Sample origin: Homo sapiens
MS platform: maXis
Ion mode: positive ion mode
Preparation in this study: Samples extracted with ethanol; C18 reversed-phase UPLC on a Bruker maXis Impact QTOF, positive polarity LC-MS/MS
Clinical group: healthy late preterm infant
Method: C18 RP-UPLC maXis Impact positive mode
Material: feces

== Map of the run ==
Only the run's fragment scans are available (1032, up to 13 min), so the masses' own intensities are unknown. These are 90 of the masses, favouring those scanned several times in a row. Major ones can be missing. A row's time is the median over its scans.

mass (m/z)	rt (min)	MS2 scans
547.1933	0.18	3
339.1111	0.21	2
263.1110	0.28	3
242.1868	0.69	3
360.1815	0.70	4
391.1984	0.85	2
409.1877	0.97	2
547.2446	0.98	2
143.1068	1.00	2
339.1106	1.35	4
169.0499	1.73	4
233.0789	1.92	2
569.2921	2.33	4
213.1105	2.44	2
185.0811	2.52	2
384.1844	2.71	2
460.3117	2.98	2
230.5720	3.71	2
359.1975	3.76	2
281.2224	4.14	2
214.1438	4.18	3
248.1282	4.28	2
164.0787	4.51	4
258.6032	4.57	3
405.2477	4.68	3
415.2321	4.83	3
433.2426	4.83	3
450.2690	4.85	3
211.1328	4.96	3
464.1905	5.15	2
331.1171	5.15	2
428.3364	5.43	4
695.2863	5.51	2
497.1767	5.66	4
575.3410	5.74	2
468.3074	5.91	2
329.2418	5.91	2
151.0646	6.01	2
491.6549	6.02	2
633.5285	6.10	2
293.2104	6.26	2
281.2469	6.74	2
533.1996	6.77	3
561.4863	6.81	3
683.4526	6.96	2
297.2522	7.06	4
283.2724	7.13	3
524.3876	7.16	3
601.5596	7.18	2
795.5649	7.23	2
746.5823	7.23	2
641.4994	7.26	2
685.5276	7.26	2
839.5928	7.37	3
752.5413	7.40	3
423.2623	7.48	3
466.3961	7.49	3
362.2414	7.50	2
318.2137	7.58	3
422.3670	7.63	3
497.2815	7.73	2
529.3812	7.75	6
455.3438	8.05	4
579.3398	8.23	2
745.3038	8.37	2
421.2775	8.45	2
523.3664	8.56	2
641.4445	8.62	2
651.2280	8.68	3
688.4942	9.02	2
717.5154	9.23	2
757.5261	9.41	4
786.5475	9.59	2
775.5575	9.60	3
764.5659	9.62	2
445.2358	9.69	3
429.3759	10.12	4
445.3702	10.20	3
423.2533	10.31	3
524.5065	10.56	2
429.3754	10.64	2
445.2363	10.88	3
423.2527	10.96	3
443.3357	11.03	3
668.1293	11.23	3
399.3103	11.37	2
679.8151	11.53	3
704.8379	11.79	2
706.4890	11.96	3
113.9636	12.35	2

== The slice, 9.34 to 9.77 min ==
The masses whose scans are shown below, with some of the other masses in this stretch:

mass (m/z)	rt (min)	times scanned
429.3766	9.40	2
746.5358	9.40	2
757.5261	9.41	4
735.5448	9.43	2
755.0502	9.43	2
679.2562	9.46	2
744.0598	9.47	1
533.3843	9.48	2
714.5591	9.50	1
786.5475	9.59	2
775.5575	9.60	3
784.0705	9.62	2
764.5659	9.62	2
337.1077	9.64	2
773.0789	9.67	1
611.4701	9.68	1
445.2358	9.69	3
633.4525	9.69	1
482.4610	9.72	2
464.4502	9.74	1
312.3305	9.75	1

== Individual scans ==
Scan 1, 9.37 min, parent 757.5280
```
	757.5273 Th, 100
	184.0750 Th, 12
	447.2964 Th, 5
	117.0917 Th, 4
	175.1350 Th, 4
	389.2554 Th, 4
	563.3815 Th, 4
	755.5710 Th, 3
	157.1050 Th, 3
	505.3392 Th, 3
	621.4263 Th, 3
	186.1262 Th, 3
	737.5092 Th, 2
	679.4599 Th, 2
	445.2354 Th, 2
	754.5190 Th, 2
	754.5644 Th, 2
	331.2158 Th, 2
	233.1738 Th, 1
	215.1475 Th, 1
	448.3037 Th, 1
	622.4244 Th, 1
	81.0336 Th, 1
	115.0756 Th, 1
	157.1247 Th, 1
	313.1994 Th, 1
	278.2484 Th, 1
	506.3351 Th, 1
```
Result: Tentative composition C42H75N2NaO6P+. This ion alone may not settle the call.
Peak assignments:
  757.5273 precursor
  278.2484 C18H32NO+
  117.0917 C6H13O2+
  115.0756 C6H11O2+
  81.0336 C5H5O+

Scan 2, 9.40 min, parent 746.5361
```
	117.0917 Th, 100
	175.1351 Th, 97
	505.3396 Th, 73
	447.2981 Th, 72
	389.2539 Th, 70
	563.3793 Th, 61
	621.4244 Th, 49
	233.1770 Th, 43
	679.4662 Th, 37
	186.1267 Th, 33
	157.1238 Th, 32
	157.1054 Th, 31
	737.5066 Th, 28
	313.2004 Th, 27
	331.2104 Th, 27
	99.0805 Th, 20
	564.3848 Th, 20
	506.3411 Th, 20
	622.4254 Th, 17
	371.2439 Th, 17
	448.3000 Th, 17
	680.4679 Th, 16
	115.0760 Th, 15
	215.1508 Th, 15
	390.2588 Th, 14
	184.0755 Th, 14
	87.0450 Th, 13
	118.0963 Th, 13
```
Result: Small ions: 157.1238 C9H17O2+, 87.0450 C4H7O2+. Formula candidates: C40H76NO11+ 0.09.

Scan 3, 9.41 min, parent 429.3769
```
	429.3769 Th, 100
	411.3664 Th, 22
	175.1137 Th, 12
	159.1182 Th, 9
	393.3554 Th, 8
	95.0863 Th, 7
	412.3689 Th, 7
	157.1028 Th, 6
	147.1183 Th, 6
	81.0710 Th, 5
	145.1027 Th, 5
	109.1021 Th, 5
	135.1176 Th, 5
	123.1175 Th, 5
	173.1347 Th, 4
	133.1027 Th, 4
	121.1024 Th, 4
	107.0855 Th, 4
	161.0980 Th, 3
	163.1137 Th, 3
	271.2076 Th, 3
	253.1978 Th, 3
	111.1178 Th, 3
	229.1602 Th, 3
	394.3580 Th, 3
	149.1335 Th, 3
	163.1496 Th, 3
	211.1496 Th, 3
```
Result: Ion formula C29H49O2+; adduct and structure open.
Peak assignments:
  429.3769 precursor
  271.2076 C19H27O+ loss of C10H22O
  229.1602 C16H21O+
  211.1496 C16H19+
  163.1496 C12H19+
  159.1182 C12H15+
  149.1335 C11H17+
  147.1183 C11H15+
  135.1176 C10H15+
  133.1027 C10H13+
  123.1175 C9H15+
  121.1024 C9H13+
  111.1178 C8H15+
  109.1021 C8H13+
  107.0855 C8H11+
  95.0863 C7H11+
  81.0710 C6H9+

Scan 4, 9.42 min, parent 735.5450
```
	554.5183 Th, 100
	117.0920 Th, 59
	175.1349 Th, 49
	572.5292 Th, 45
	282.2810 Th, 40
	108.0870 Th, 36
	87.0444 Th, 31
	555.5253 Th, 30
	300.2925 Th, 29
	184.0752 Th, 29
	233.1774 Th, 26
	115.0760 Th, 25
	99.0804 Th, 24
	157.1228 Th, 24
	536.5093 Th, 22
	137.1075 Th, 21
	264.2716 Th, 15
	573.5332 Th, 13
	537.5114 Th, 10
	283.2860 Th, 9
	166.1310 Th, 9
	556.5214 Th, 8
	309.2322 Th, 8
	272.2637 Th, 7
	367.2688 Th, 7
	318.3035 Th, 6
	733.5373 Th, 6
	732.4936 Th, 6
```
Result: Tentative composition C42H76N2O6P+. A better scan would help confirm this.
Peak assignments:
  367.2688 C17H40N2O4P+
  300.2925 C18H38NO2+
  282.2810 C18H36NO+
  184.0752 C12H10NO+
  157.1228 C9H17O2+
  117.0920 C6H13O2+
  115.0760 C6H11O2+
  99.0804 C6H11O+
  87.0444 C4H7O2+

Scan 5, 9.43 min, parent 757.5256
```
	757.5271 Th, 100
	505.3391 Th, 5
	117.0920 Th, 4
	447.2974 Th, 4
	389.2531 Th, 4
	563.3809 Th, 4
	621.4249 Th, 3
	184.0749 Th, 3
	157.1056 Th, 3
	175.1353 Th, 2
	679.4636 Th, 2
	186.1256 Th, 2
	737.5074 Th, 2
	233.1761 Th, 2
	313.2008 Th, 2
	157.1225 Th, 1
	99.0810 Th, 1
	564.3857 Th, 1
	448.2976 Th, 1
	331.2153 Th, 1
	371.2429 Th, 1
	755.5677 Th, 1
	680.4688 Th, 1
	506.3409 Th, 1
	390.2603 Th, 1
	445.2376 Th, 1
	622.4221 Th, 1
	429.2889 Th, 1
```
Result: Tentative composition C42H75N2NaO6P+. This ion alone may not settle the call.
Peak assignments:
  757.5271 precursor
  186.1256 C11H17NNa+
  157.1225 C9H17O2+
  117.0920 C6H13O2+
  99.0810 C6H11O+

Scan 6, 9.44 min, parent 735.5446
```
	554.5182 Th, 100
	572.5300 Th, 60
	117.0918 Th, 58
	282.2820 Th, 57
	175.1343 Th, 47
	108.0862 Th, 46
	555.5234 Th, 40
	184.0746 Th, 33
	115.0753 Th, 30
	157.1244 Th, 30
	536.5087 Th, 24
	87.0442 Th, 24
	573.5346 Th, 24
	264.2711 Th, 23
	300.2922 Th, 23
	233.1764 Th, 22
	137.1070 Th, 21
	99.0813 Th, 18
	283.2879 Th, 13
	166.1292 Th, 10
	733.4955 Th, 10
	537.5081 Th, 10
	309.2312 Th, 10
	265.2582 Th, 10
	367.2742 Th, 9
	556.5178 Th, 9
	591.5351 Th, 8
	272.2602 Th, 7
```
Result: Tentative composition C42H76N2O6P+. A better scan would help confirm this.
Peak assignments:
  300.2922 C18H38NO2+
  272.2602 C16H34NO2+
  137.1070 C8H13N2+
  117.0918 C6H13O2+
  115.0753 C6H11O2+
  99.0813 C6H11O+
  87.0442 C4H7O2+

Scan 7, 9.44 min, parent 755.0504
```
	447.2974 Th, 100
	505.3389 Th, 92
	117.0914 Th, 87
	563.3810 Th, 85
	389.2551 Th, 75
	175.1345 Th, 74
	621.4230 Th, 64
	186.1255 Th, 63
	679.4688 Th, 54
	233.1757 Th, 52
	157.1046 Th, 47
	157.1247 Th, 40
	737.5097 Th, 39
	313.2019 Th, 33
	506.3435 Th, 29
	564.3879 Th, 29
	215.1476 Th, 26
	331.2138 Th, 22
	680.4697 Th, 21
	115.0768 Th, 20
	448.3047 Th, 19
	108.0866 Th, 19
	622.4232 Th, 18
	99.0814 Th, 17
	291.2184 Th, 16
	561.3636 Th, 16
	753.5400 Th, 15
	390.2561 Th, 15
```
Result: Small ions: 115.0768 C6H11O2+, 99.0814 C6H11O+.

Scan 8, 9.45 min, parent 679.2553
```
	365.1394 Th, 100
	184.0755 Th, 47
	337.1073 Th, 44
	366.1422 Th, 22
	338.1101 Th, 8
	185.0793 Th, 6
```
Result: Formula candidates: C28H43N2O17+ 0.09.

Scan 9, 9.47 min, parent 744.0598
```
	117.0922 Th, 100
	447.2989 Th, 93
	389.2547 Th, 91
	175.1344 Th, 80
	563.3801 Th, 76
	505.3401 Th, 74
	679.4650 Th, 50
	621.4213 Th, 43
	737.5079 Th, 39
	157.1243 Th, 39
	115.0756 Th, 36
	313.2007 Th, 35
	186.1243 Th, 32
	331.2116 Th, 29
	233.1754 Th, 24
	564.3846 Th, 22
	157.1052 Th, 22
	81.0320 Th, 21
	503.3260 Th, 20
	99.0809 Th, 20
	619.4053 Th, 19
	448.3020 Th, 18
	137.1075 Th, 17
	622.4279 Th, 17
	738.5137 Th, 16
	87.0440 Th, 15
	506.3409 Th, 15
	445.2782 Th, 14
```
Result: Small ions: 137.1075 C8H13N2+, 117.0922 C6H13O2+, 87.0440 C4H7O2+.

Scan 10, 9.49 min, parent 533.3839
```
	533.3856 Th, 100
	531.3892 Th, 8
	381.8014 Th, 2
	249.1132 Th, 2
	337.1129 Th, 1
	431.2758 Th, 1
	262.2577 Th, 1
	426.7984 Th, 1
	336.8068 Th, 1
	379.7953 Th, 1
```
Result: Tentative composition C30H54NaO6+. This ion alone may not settle the call.

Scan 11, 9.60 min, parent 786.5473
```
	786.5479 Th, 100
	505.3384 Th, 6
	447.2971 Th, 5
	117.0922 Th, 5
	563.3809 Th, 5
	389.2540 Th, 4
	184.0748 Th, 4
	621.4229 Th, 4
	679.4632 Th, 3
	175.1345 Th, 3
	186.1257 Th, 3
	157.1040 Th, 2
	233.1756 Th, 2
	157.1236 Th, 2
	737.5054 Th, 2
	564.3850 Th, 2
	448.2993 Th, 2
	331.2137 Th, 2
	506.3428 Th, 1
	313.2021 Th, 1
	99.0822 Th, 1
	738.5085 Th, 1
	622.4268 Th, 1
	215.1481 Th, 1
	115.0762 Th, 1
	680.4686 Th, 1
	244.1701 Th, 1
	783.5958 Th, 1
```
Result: Tentative composition C44H78NNaO7P+. This ion alone may not settle the call.
Peak assignments:
  786.5479 precursor
  679.4632 C37H69NaO7P+ loss of C7H9N
  447.2971 C25H45NaO3P+
  244.1701 C16H22NO+
  233.1756 C12H25O4+
  186.1257 C11H17NNa+
  175.1345 C9H19O3+
  157.1236 C9H17O2+
  117.0922 C6H13O2+
  115.0762 C6H11O2+

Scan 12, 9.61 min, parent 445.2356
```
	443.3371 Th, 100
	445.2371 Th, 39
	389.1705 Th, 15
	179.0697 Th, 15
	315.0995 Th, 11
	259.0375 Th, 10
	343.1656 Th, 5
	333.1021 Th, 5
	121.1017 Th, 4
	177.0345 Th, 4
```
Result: Tentative composition C20H39NaO7P+. Much of the strong signal is not assigned to this ion.

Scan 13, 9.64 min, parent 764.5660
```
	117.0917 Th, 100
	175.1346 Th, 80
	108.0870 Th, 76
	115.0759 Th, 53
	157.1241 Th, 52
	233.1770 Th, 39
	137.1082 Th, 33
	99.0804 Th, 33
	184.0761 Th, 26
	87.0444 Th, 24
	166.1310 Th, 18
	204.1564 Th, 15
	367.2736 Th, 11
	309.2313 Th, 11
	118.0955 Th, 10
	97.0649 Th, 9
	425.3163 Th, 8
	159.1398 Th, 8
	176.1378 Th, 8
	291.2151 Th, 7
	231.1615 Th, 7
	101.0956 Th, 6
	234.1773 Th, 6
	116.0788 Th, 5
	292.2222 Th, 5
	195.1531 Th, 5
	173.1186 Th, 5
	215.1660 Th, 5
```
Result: Tentatively the lipid PC O-36:6 (C44H78NO7P, [M+H]+). A better scan would help confirm this.
Peak assignments:
  425.3163 C25H46O3P+
  184.0761 C12H10NO+
  173.1186 C9H17O3+
  117.0917 C6H13O2+
  115.0759 C6H11O2+
  101.0956 C6H13O+
  99.0804 C6H11O+
  97.0649 C6H9O+
  87.0444 C4H7O2+

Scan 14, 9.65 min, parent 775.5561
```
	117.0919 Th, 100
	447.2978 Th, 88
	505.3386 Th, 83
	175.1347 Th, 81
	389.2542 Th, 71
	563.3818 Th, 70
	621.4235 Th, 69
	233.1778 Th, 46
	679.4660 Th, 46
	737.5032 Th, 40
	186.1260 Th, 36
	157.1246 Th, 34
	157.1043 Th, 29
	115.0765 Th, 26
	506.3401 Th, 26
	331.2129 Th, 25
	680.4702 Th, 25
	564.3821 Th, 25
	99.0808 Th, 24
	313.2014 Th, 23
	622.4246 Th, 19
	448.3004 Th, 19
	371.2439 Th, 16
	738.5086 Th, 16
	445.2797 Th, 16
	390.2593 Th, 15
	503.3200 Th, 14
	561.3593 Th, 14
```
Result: Small ions: 115.0765 C6H11O2+.

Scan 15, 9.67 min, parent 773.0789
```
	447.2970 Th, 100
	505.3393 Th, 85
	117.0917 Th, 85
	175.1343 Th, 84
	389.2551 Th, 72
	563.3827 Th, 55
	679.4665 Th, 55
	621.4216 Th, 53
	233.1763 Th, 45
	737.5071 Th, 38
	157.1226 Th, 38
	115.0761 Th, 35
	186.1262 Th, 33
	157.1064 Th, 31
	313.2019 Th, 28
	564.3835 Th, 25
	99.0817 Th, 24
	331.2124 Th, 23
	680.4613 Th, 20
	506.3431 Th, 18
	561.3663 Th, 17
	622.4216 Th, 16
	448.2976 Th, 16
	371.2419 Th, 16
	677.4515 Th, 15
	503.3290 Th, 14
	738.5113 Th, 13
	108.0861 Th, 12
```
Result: Small ions: 99.0817 C6H11O+.

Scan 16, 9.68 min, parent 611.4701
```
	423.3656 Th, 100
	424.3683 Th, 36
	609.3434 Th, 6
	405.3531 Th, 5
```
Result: C39H63O5+; most likely C39H62O5 as [M+H]+. No structure assigned. Likely class: Prenol lipids.
Peak assignments:
  423.3656 C30H47O+ loss of C9H16O4
  405.3531 C30H45+

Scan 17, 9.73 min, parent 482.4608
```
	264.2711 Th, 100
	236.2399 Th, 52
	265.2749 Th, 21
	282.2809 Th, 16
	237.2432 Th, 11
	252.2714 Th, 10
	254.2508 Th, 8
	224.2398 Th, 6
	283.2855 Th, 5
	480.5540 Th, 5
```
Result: Tentative composition C30H60NO3+. This ion alone may not settle the call.

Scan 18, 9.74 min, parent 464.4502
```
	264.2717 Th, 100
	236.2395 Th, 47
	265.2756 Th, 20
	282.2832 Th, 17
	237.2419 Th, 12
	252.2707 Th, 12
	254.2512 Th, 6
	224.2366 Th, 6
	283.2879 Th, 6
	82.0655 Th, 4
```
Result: Tentative composition C30H58NO2+. A better scan would help confirm this. Much of the strong signal is not assigned to this ion.

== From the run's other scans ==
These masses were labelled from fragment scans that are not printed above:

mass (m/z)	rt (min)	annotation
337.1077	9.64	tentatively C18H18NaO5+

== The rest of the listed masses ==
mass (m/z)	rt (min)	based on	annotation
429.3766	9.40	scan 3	C29H49O2+
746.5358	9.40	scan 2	unknown
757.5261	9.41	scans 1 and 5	tentatively C42H75N2NaO6P+
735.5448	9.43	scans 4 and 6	tentatively C42H76N2O6P+
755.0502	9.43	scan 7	unknown
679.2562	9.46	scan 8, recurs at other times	unknown (perhaps background, or a peak's tail)
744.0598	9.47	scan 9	unknown
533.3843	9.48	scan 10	tentatively C30H54NaO6+
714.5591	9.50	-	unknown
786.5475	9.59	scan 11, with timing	probably [M+Na]+ of the molecule that gives 764.5659 (tentatively PC O-36:6)
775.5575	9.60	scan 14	unknown
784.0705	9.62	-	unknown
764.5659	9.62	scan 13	tentatively PC O-36:6, C44H78NO7P [M+H]+
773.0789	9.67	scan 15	unknown
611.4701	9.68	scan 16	probably C39H62O5 [M+H]+
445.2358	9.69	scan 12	tentatively C20H39NaO7P+ (the spectrum may be mixed)
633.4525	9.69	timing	probably [M+Na]+ of the molecule that gives 611.4701 (C39H62O5)
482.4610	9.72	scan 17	tentatively C30H60NO3+
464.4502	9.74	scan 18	tentatively C30H58NO2+ (the spectrum may be mixed)
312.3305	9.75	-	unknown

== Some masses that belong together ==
- At 9.62 min, 2 masses probably come from one molecule, tentatively PC O-36:6 (C44H78NO7P): 764.5659 [M+H]+ and 786.5475 [M+Na]+.
- At 9.68 min, 2 masses probably come from one molecule, C39H62O5: 611.4701 [M+H]+ and 633.4525 [M+Na]+.